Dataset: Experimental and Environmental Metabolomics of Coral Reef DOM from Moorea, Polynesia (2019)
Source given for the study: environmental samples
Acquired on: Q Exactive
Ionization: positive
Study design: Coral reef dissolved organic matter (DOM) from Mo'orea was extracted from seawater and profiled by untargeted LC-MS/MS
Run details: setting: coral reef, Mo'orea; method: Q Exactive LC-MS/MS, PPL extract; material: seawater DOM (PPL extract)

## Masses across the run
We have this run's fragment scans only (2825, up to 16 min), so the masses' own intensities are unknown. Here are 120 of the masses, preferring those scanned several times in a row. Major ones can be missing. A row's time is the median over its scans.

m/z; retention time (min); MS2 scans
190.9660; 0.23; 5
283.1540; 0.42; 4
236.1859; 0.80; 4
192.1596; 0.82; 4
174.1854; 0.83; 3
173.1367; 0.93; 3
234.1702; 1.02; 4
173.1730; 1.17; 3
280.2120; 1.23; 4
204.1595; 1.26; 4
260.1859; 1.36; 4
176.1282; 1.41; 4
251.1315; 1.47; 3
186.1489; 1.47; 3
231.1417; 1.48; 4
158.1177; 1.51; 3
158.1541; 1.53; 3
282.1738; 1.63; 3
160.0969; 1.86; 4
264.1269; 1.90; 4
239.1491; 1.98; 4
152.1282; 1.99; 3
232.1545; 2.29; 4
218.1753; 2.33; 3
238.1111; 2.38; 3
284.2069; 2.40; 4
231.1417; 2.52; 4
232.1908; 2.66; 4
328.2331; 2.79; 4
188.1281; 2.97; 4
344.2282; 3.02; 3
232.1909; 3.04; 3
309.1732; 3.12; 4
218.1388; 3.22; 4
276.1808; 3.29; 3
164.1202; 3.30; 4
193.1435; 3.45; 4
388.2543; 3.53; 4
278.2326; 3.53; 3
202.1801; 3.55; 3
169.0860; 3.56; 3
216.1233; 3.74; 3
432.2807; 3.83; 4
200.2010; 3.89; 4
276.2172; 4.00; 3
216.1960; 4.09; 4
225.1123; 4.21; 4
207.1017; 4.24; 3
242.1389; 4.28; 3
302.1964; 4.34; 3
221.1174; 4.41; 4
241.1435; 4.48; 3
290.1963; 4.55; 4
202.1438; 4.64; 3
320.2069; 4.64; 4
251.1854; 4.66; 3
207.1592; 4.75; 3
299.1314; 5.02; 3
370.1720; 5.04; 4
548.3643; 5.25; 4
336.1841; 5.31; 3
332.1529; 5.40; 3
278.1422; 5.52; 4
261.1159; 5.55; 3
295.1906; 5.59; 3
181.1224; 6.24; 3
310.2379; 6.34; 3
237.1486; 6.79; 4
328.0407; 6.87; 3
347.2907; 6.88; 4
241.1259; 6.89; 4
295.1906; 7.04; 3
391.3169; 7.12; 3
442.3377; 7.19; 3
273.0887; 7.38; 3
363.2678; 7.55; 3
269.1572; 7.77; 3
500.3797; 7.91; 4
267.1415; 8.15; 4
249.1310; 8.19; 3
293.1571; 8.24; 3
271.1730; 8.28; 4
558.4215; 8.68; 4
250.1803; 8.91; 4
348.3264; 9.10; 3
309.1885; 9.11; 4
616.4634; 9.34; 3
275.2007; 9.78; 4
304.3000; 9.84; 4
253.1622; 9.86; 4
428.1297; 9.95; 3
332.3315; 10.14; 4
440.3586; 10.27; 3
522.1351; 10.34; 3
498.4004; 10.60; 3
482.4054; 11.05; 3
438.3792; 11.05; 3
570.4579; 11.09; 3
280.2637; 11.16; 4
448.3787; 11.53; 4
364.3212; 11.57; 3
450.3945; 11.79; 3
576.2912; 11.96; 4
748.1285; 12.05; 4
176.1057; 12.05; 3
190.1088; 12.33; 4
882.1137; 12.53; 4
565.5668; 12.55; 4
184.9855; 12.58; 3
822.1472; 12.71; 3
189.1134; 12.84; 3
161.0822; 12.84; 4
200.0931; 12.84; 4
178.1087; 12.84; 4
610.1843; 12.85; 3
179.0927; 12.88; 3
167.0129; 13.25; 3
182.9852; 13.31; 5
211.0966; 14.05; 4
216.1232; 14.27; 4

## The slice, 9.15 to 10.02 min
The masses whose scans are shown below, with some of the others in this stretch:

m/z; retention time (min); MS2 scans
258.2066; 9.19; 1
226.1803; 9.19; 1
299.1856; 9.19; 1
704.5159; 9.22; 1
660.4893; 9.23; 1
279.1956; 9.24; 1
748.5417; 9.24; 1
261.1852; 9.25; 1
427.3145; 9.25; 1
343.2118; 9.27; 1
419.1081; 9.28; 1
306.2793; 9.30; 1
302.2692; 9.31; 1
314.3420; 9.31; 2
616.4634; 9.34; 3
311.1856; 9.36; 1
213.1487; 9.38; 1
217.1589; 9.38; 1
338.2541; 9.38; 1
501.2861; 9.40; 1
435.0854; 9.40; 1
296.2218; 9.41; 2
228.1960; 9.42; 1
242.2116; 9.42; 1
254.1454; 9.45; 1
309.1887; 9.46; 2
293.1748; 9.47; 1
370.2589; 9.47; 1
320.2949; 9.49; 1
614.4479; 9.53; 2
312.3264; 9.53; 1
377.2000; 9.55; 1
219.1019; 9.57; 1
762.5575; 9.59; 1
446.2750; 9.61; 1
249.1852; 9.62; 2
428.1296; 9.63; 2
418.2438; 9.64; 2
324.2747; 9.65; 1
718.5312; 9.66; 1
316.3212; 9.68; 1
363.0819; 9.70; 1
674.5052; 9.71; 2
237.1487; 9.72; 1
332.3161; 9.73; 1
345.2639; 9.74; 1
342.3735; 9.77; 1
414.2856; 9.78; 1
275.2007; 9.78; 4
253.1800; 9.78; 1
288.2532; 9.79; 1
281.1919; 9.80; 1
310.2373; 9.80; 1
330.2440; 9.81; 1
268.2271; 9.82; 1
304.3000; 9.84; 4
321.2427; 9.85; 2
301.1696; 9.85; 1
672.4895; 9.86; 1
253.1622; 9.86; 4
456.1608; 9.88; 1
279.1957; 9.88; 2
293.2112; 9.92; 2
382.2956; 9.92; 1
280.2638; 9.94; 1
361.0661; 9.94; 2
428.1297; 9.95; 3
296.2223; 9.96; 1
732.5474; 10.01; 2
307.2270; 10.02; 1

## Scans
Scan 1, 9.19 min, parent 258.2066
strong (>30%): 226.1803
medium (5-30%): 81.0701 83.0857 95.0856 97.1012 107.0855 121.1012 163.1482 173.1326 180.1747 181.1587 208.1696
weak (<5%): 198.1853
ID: The ion is C14H28NO3+. Confidence 1.00.
Assigned peaks: 81.0701: C6H9+ | 83.0857: C6H11+ | 95.0856: C7H11+ | 97.1012: C7H13+ | 107.0855: C8H11+ | 163.1482: C12H19+ | 173.1326: C13H17+ | 180.1747: C12H22N+ (C2H6O3 lost) | 181.1587: C12H21O+ (C2H7NO2 lost) | 198.1853: C12H24NO+ (C2H4O2 lost) | 208.1696: C13H22NO+ | 226.1803: C13H24NO2+ (CH4O lost)

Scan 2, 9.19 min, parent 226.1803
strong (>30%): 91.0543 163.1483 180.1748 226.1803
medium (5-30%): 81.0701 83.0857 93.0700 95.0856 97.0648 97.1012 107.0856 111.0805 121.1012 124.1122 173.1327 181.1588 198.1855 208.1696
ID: Level 3: related to the [M+H-H2O]+ ion of Brassylic acid, O=C(O)CCCCCCCCCCCC(=O)O, with +HN -O (-0.9840 Da). (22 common, 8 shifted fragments) That gives C13H24NO2+. Likely change: O replaced by NH (such as acid to amide). The link is tentative.
Assigned peaks: 81.0701: C6H9+ | 83.0857: C6H11+ | 91.0543: C7H7+ | 93.0700: C7H9+ | 95.0856: C7H11+ | 97.0648: C6H9O+ | 97.1012: C7H13+ | 107.0856: C8H11+ | 111.0805: C7H11O+ | 124.1122: C8H14N+ | 163.1483: C12H19+ (CH5NO2 lost) | 173.1327: C13H17+ (2 H2O + NH3 lost) | 180.1748: C12H22N+ (CH2O2 lost) | 181.1588: C12H21O+ (CH3NO lost) | 208.1696: C13H22NO+ (H2O lost) | 226.1803: precursor

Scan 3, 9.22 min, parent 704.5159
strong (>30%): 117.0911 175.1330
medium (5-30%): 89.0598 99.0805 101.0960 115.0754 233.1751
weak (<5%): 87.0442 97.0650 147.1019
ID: Ion formula probably C34H74NO13+. This spectrum alone may not be enough to confirm it. Confidence 0.59.
Chance of each structure for C34H70O13 [M+NH4]+: CCCCCCCCCCOCCOCCOCCOCCOCCOCCOCCOCCOCCOCCOCCOCCO (29%) | something else (71%)
Assigned peaks: 87.0442: C4H7O2+ | 89.0598: C4H9O2+ | 97.0650: C6H9O+ | 99.0805: C6H11O+ | 101.0960: C6H13O+ | 115.0754: C6H11O2+ | 117.0911: C6H13O2+ | 147.1019: C7H15O3+ | 175.1330: C9H19O3+ | 233.1751: C12H25O4+

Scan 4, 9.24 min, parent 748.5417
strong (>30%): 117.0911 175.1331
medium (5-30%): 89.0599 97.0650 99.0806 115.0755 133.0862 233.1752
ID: Likely formula C36H74O14 ([M+NH4]+, ion C36H78NO14+). Confidence 0.85.
Chance of each structure for C36H74O14 [M+NH4]+: CC(CO)OCC(C)OCC(C)OCC(C)OCC(C)OCC(C)OCC(C)OCC(C)OCC(C)OCC(C)OCCOCCOCCO (in silico) (10%) | OCCCOCCCOCCCOCCCOCC(COCCCOCCCOCCCOCCCO)OCCCOCCCOCCCO (6%) | CC(O)COC(C)COC(C)COC(C)COC(C)COC(C)COC(C)COC(C)COC(C)COC(C)COC(C)COC(CO)CO (in silico) (3%) | something else (81%)
Assigned peaks: 89.0599: C4H9O2+ | 97.0650: C6H9O+ | 99.0806: C6H11O+ | 115.0755: C6H11O2+ | 117.0911: C6H13O2+ | 133.0862: C6H13O3+ | 175.1331: C9H19O3+ | 233.1752: C12H25O4+

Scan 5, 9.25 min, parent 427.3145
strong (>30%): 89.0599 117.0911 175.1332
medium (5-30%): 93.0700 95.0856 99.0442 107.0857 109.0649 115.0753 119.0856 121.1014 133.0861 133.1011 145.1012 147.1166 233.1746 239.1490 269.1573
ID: Fragments with one fitting formula: 147.1166 C11H15+, 145.1012 C11H13+, 133.1011 C10H13+, 133.0861 C6H13O3+, 119.0856 C9H11+, 117.0911 C6H13O2+, 115.0753 C6H11O2+, 109.0649 C7H9O+, 107.0857 C8H11+, 99.0442 C5H7O2+, 95.0856 C7H11+, 93.0700 C7H9+, 89.0599 C4H9O2+.

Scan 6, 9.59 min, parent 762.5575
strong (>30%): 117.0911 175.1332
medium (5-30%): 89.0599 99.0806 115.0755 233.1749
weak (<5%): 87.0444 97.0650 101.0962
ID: Fragments with one fitting formula: 117.0911 C6H13O2+, 115.0755 C6H11O2+, 99.0806 C6H11O+, 89.0599 C4H9O2+.

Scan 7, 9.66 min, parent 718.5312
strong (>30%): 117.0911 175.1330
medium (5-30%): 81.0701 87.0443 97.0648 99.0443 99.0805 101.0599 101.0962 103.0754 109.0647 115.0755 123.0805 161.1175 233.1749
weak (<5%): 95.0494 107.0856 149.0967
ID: Likely formula C35H72O13 ([M+NH4]+, ion C35H76NO13+). Confidence 0.85.
Chance of each structure for C35H72O13 [M+NH4]+: CC(O)COC(C)COC(C)COC(C)COC(C)COC(C)COC(C)COC(C)COC(C)COC(C)COC(C)COCCO (in silico) (13%) | CC(CO)OCC(C)OCC(C)OCC(C)OCC(C)OCC(C)OCC(C)OCC(C)OCC(C)OCC(C)OCC(C)OCCO (in silico) (5%) | something else (82%)
Assigned peaks: 81.0701: C6H9+ | 87.0443: C4H7O2+ | 95.0494: C6H7O+ | 97.0648: C6H9O+ | 99.0443: C5H7O2+ | 99.0805: C6H11O+ | 101.0599: C5H9O2+ | 101.0962: C6H13O+ | 103.0754: C5H11O2+ | 107.0856: C8H11+ | 109.0647: C7H9O+ | 115.0755: C6H11O2+ | 117.0911: C6H13O2+ | 149.0967: C10H13O+ | 161.1175: C8H17O3+ | 175.1330: C9H19O3+ | 233.1749: C12H25O4+

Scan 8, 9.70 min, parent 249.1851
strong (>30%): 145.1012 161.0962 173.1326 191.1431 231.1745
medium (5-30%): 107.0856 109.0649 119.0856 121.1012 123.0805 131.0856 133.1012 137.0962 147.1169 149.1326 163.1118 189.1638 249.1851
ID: The ion is C16H25O2+. A better scan would help confirm this. Confidence 0.98.
Assigned peaks: 107.0856: C8H11+ | 109.0649: C7H9O+ | 119.0856: C9H11+ | 131.0856: C10H11+ | 133.1012: C10H13+ | 137.0962: C9H13O+ | 145.1012: C11H13+ | 147.1169: C11H15+ | 149.1326: C11H17+ | 161.0962: C11H13O+ (C5H12O lost) | 163.1118: C11H15O+ (C5H10O lost) | 173.1326: C13H17+ (C3H8O2 lost) | 189.1638: C14H21+ (C2H4O2 lost) | 191.1431: C13H19O+ (C3H6O lost) | 231.1745: C16H23O+ (H2O lost) | 249.1851: precursor

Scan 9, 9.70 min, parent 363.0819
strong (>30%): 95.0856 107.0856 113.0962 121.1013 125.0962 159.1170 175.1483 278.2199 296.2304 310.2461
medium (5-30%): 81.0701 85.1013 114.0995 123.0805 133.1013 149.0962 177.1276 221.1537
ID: Fragments with one fitting formula: 159.1170 C12H15+, 149.0962 C10H13O+, 133.1013 C10H13+, 125.0962 C8H13O+, 113.0962 C7H13O+, 107.0856 C8H11+, 95.0856 C7H11+, 85.1013 C6H13+, 81.0701 C6H9+.

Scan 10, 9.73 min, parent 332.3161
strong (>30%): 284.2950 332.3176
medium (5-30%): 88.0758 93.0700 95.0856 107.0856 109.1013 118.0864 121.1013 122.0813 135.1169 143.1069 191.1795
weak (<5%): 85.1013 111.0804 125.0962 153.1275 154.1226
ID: Ion formula probably C19H42NO3+. A better scan would help confirm this. Confidence 0.69.
Assigned peaks: 85.1013: C6H13+ | 88.0758: C4H10NO+ | 93.0700: C7H9+ | 95.0856: C7H11+ | 107.0856: C8H11+ | 109.1013: C8H13+ | 111.0804: C7H11O+ | 118.0864: C5H12NO2+ | 122.0813: C4H12NO3+ | 125.0962: C8H13O+ | 135.1169: C10H15+ | 143.1069: C8H15O2+ | 153.1275: C10H17O+ | 154.1226: C9H16NO+ | 284.2950: C18H38NO+ (CH4O2 lost) | 332.3176: precursor

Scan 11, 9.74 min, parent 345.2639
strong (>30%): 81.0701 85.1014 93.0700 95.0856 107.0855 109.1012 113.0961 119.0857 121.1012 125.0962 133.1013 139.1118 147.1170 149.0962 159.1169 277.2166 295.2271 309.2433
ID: Tentatively the lipid FA 18:1;O3 methyl ester (C19H36O5, [M+H]+). Confidence 0.53.
Assigned peaks: 81.0701: C6H9+ | 85.1014: C6H13+ | 93.0700: C7H9+ | 95.0856: C7H11+ | 107.0855: C8H11+ | 109.1012: C8H13+ | 113.0961: C7H13O+ | 119.0857: C9H11+ | 125.0962: C8H13O+ | 133.1013: C10H13+ | 139.1118: C9H15O+ | 147.1170: C11H15+ | 149.0962: C10H13O+ | 159.1169: C12H15+ | 277.2166: C18H29O2+ | 295.2271: C18H31O3+ | 309.2433: C19H33O3+ (2 H2O lost)

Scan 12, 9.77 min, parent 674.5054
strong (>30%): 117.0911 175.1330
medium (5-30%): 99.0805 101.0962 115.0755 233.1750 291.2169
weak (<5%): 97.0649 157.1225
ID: Likely PPG (11), CC(O)COC(C)COC(C)COC(C)COC(C)COC(C)COC(C)COC(C)COC(C)COC(C)COC(C)CO (C33H68O12, [M+NH4]+). Confidence 0.71.
Chance of each structure for C33H68O12 [M+NH4]+: PPG (11), CC(O)COC(C)COC(C)COC(C)COC(C)COC(C)COC(C)COC(C)COC(C)COC(C)COC(C)CO (71%) | something else (29%)
Assigned peaks: 97.0649: C6H9O+ | 99.0805: C6H11O+ | 101.0962: C6H13O+ | 115.0755: C6H11O2+ | 117.0911: C6H13O2+ | 157.1225: C9H17O2+ | 175.1330: C9H19O3+ | 233.1750: C12H25O4+ | 291.2169: C15H31O5+

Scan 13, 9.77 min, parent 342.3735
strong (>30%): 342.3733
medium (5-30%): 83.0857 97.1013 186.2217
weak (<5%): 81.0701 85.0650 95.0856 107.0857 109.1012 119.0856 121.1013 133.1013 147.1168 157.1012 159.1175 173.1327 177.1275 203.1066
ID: The ion is C22H48NO+. A better scan would help confirm this. Confidence 0.96.
Chance of each structure for C22H48NO [M]+: CCCCCCCCCC[N+](C)(C)CCCCCCCCCCO (in silico) (12%) | decyl-(2-hydroxydecyl)-dimethylazanium, CCCCCCCCCC[N+](C)(C)CC(O)CCCCCCCC (7%) | something else (81%)
Assigned peaks: 81.0701: C6H9+ | 83.0857: C6H11+ | 85.0650: C5H9O+ | 95.0856: C7H11+ | 97.1013: C7H13+ | 109.1012: C8H13+ | 186.2217: C12H28N+ | 342.3733: precursor

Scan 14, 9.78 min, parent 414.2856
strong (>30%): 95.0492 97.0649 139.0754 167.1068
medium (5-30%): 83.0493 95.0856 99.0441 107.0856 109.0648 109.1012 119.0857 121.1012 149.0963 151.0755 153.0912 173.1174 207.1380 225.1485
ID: Likely formula C22H36O6 ([M+NH4]+, ion C22H40NO6+). Confidence 0.90.
Assigned peaks: 83.0493: C5H7O+ | 95.0492: C6H7O+ | 95.0856: C7H11+ | 97.0649: C6H9O+ | 99.0441: C5H7O2+ | 107.0856: C8H11+ | 109.0648: C7H9O+ | 109.1012: C8H13+ | 119.0857: C9H11+ | 139.0754: C8H11O2+ | 149.0963: C10H13O+ | 151.0755: C9H11O2+ | 153.0912: C9H13O2+ | 167.1068: C10H15O2+ | 173.1174: C9H17O3+ | 207.1380: C13H19O2+ | 225.1485: C13H21O3+

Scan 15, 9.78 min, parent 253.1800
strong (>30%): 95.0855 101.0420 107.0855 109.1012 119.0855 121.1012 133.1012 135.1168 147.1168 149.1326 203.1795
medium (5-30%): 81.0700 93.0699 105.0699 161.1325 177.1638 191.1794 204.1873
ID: The ion is C15H25O3+. Confidence 1.00.
Assigned peaks: 81.0700: C6H9+ | 93.0699: C7H9+ | 95.0855: C7H11+ | 105.0699: C8H9+ | 107.0855: C8H11+ | 109.1012: C8H13+ | 119.0855: C9H11+ | 133.1012: C10H13+ | 135.1168: C10H15+ | 147.1168: C11H15+ | 149.1326: C11H17+ | 161.1325: C12H17+ (C3H8O3 lost) | 177.1638: C13H21+ (C2H4O3 lost) | 191.1794: C14H23+ (CH2O3 lost)

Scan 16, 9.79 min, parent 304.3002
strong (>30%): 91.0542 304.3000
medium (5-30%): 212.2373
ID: Benzododecinium, CCCCCCCCCCCC[N+](C)(C)Cc1ccccc1 or a close isomer (C21H38N, [M]+). Confidence 0.97.
Assigned peaks: 91.0542: C7H7+ | 212.2373: C14H30N+ (C7H8 lost) | 304.3000: precursor

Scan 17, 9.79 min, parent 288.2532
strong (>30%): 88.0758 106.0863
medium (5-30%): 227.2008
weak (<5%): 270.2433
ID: Lauryl diethanolamide, CCCCCCCCCCCC(=O)N(CCO)CCO or a close isomer (C16H33NO3, [M+H]+). Confidence 0.99.
Chance of each structure for C16H33NO3 [M+H]+: Lauryl diethanolamide, CCCCCCCCCCCC(=O)N(CCO)CCO (10%) | something else (90%)
Assigned peaks: 88.0758: C4H10NO+ | 106.0863: C4H12NO2+ | 227.2008: C14H27O2+ (C2H7NO lost) | 270.2433: C16H32NO2+ (H2O lost)

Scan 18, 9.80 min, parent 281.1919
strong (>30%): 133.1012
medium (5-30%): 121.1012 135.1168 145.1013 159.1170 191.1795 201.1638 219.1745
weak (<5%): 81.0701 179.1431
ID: Ion formula probably C20H25O+. Confidence 0.80.
Assigned peaks: 81.0701: C6H9+ | 133.1012: C10H13+ | 135.1168: C10H15+ | 145.1013: C11H13+ | 159.1170: C12H15+ | 179.1431: C12H19O+ | 201.1638: C15H21+ (C5H4O lost)

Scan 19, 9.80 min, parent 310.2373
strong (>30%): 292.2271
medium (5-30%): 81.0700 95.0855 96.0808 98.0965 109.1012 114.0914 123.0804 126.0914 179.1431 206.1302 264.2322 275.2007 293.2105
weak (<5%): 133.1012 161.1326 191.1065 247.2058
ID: The ion is C18H32NO3+. Confidence 1.00.
Assigned peaks: 81.0700: C6H9+ | 95.0855: C7H11+ | 96.0808: C6H10N+ | 98.0965: C6H12N+ | 109.1012: C8H13+ | 114.0914: C6H12NO+ | 126.0914: C7H12NO+ | 133.1012: C10H13+ | 161.1326: C12H17+ | 179.1431: C12H19O+ | 247.2058: C17H27O+ (CH5NO2 lost) | 264.2322: C17H30NO+ (CH2O2 lost) | 275.2007: C18H27O2+ (H2O + NH3 lost) | 292.2271: C18H30NO2+ (H2O lost) | 293.2105: C18H29O3+ (NH3 lost)

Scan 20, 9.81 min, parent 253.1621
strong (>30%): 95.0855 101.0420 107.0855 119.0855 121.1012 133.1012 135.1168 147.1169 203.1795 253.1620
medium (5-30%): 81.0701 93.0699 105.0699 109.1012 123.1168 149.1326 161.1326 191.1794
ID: Ion formula probably C15H25OS+. Confidence 0.75.
Assigned peaks: 81.0701: C6H9+ | 93.0699: C7H9+ | 95.0855: C7H11+ | 101.0420: C5H9S+ | 105.0699: C8H9+ | 107.0855: C8H11+ | 109.1012: C8H13+ | 119.0855: C9H11+ | 123.1168: C9H15+ | 133.1012: C10H13+ | 135.1168: C10H15+ | 147.1169: C11H15+ | 149.1326: C11H17+ | 161.1326: C12H17+ (C3H8OS lost) | 191.1794: C14H23+ (CH2OS lost) | 203.1795: C15H23+ (H2OS lost) | 253.1620: precursor

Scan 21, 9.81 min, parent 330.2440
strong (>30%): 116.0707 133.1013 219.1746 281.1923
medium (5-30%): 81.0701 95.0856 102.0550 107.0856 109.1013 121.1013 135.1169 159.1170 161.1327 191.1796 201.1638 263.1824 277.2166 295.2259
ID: Fragments with one fitting formula: 161.1327 C12H17+, 159.1170 C12H15+, 135.1169 C10H15+, 133.1013 C10H13+, 116.0707 C5H10NO2+, 109.1013 C8H13+, 107.0856 C8H11+, 102.0550 C4H8NO2+, 95.0856 C7H11+, 81.0701 C6H9+.

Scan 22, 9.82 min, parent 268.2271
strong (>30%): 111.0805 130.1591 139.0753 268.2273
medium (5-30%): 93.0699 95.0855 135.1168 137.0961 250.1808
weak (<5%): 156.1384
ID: The ion is C16H30NO2+. Confidence 1.00.
Assigned peaks: 93.0699: C7H9+ | 95.0855: C7H11+ | 111.0805: C7H11O+ | 130.1591: C8H20N+ | 135.1168: C10H15+ | 137.0961: C9H13O+ | 139.0753: C8H11O2+ | 156.1384: C9H18NO+ | 268.2273: precursor

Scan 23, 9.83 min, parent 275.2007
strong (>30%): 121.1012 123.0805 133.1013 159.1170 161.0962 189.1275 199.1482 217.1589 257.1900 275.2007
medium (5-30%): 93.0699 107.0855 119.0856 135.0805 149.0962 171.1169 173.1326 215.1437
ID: The ion is C18H27O2+. Confidence 1.00.
Assigned peaks: 93.0699: C7H9+ | 107.0855: C8H11+ | 119.0856: C9H11+ | 133.1013: C10H13+ | 135.0805: C9H11O+ | 149.0962: C10H13O+ | 159.1170: C12H15+ | 161.0962: C11H13O+ | 171.1169: C13H15+ | 173.1326: C13H17+ | 189.1275: C13H17O+ (C5H10O lost) | 199.1482: C15H19+ (C3H8O2 lost) | 215.1437: C15H19O+ (C3H8O lost) | 217.1589: C15H21O+ (C3H6O lost) | 257.1900: C18H25O+ (H2O lost) | 275.2007: precursor

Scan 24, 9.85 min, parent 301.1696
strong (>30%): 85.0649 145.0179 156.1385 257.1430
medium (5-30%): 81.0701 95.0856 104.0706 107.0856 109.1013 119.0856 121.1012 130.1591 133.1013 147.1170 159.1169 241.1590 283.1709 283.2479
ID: Fragments with one fitting formula: 159.1169 C12H15+, 156.1385 C9H18NO+, 147.1170 C11H15+, 133.1013 C10H13+, 130.1591 C8H20N+, 119.0856 C9H11+, 109.1013 C8H13+, 107.0856 C8H11+, 104.0706 C4H10NO2+, 95.0856 C7H11+, 85.0649 C5H9O+, 81.0701 C6H9+. Formula candidates: C13H25N4O2S+ 0.35.

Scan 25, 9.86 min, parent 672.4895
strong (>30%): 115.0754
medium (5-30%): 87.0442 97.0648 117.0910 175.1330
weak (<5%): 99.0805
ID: Likely formula C33H66O12 ([M+NH4]+, ion C33H70NO12+). Confidence 0.85.
Chance of each structure for C33H66O12 [M+NH4]+: CC(O)COC(C)COC(C)COC(C)COC(C)COC(C)COC(C)COC(C)COC(C)COC(C)COCC1CO1 (in silico) (13%) | something else (87%)
Assigned peaks: 87.0442: C4H7O2+ | 97.0648: C6H9O+ | 99.0805: C6H11O+ | 115.0754: C6H11O2+ | 117.0910: C6H13O2+ | 175.1330: C9H19O3+

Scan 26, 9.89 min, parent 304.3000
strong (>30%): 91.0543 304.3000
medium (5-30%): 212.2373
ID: Benzododecinium, CCCCCCCCCCCC[N+](C)(C)Cc1ccccc1 or a close isomer (C21H38N, [M]+). Confidence 0.97.
Assigned peaks: 91.0543: C7H7+ | 212.2373: C14H30N+ (C7H8 lost) | 304.3000: precursor

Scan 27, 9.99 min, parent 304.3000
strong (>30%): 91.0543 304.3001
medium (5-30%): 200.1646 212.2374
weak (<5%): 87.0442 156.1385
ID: Benzododecinium, CCCCCCCCCCCC[N+](C)(C)Cc1ccccc1 or a close isomer (C21H38N, [M]+). Confidence 0.95.
Assigned peaks: 91.0543: C7H7+ | 212.2374: C14H30N+ (C7H8 lost) | 304.3001: precursor

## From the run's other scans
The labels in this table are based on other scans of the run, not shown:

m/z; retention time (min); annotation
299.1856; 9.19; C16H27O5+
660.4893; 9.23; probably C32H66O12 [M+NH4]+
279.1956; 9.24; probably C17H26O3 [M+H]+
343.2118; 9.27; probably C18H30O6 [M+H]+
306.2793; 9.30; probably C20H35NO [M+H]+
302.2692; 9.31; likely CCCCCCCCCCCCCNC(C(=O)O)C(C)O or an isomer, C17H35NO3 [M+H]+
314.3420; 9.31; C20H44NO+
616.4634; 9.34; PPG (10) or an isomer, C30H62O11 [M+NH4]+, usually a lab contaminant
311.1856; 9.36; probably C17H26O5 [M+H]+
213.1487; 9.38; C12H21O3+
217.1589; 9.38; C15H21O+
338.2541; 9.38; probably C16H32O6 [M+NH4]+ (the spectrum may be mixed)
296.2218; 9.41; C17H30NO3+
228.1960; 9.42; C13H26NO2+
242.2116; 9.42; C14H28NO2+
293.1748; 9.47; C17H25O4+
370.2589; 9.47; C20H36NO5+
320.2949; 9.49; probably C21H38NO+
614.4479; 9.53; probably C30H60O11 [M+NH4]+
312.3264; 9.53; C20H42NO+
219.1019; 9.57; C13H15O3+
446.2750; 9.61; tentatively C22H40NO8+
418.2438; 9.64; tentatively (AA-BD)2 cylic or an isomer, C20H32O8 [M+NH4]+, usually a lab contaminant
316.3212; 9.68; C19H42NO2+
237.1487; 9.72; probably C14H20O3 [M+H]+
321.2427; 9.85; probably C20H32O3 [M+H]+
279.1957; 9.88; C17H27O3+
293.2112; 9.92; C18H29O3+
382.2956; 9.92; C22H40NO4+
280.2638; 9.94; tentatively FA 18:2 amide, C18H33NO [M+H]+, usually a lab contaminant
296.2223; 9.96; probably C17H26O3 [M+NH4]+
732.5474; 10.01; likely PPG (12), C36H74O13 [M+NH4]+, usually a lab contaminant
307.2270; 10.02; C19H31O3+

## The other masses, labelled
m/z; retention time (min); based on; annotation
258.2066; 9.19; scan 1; C14H28NO3+
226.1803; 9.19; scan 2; C13H24NO2+
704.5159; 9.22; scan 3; tentatively C34H74NO13+
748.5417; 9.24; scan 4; probably C36H74O14 [M+NH4]+
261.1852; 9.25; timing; probably [M+H-H2O]+ of the molecule that gives 279.1956 (C17H26O3)
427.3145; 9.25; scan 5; not assigned
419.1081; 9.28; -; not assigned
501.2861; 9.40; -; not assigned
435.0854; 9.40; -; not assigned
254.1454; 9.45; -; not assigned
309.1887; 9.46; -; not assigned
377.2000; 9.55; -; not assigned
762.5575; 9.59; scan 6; not assigned
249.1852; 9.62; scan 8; probably C16H25O2+
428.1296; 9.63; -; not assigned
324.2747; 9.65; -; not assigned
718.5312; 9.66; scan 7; probably C35H72O13 [M+NH4]+
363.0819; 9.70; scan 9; not assigned
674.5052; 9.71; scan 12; likely PPG (11), C33H68O12 [M+NH4]+, usually a lab contaminant
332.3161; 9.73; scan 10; tentatively C19H42NO3+
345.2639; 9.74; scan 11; tentatively FA 18:1;O3 methyl ester, C19H36O5 [M+H]+
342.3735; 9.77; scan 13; probably C22H48NO+
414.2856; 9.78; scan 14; probably C22H36O6 [M+NH4]+
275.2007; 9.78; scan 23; C18H27O2+
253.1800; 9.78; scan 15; C15H25O3+
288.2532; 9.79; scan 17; Lauryl diethanolamide or an isomer, C16H33NO3 [M+H]+, usually a lab contaminant
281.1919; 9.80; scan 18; tentatively C20H25O+
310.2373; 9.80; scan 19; C18H32NO3+
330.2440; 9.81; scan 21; not assigned
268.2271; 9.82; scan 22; C16H30NO2+
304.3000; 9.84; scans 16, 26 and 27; Benzododecinium or an isomer, C21H38N [M]+, usually a lab contaminant
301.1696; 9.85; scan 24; not assigned
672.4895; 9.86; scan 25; probably C33H66O12 [M+NH4]+
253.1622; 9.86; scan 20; tentatively C15H25OS+
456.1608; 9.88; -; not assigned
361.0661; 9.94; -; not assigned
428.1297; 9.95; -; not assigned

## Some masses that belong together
- At 9.24 min, 2 masses probably come from one molecule, C17H26O3: 279.1956 [M+H]+ and 261.1852 [M+H-H2O]+.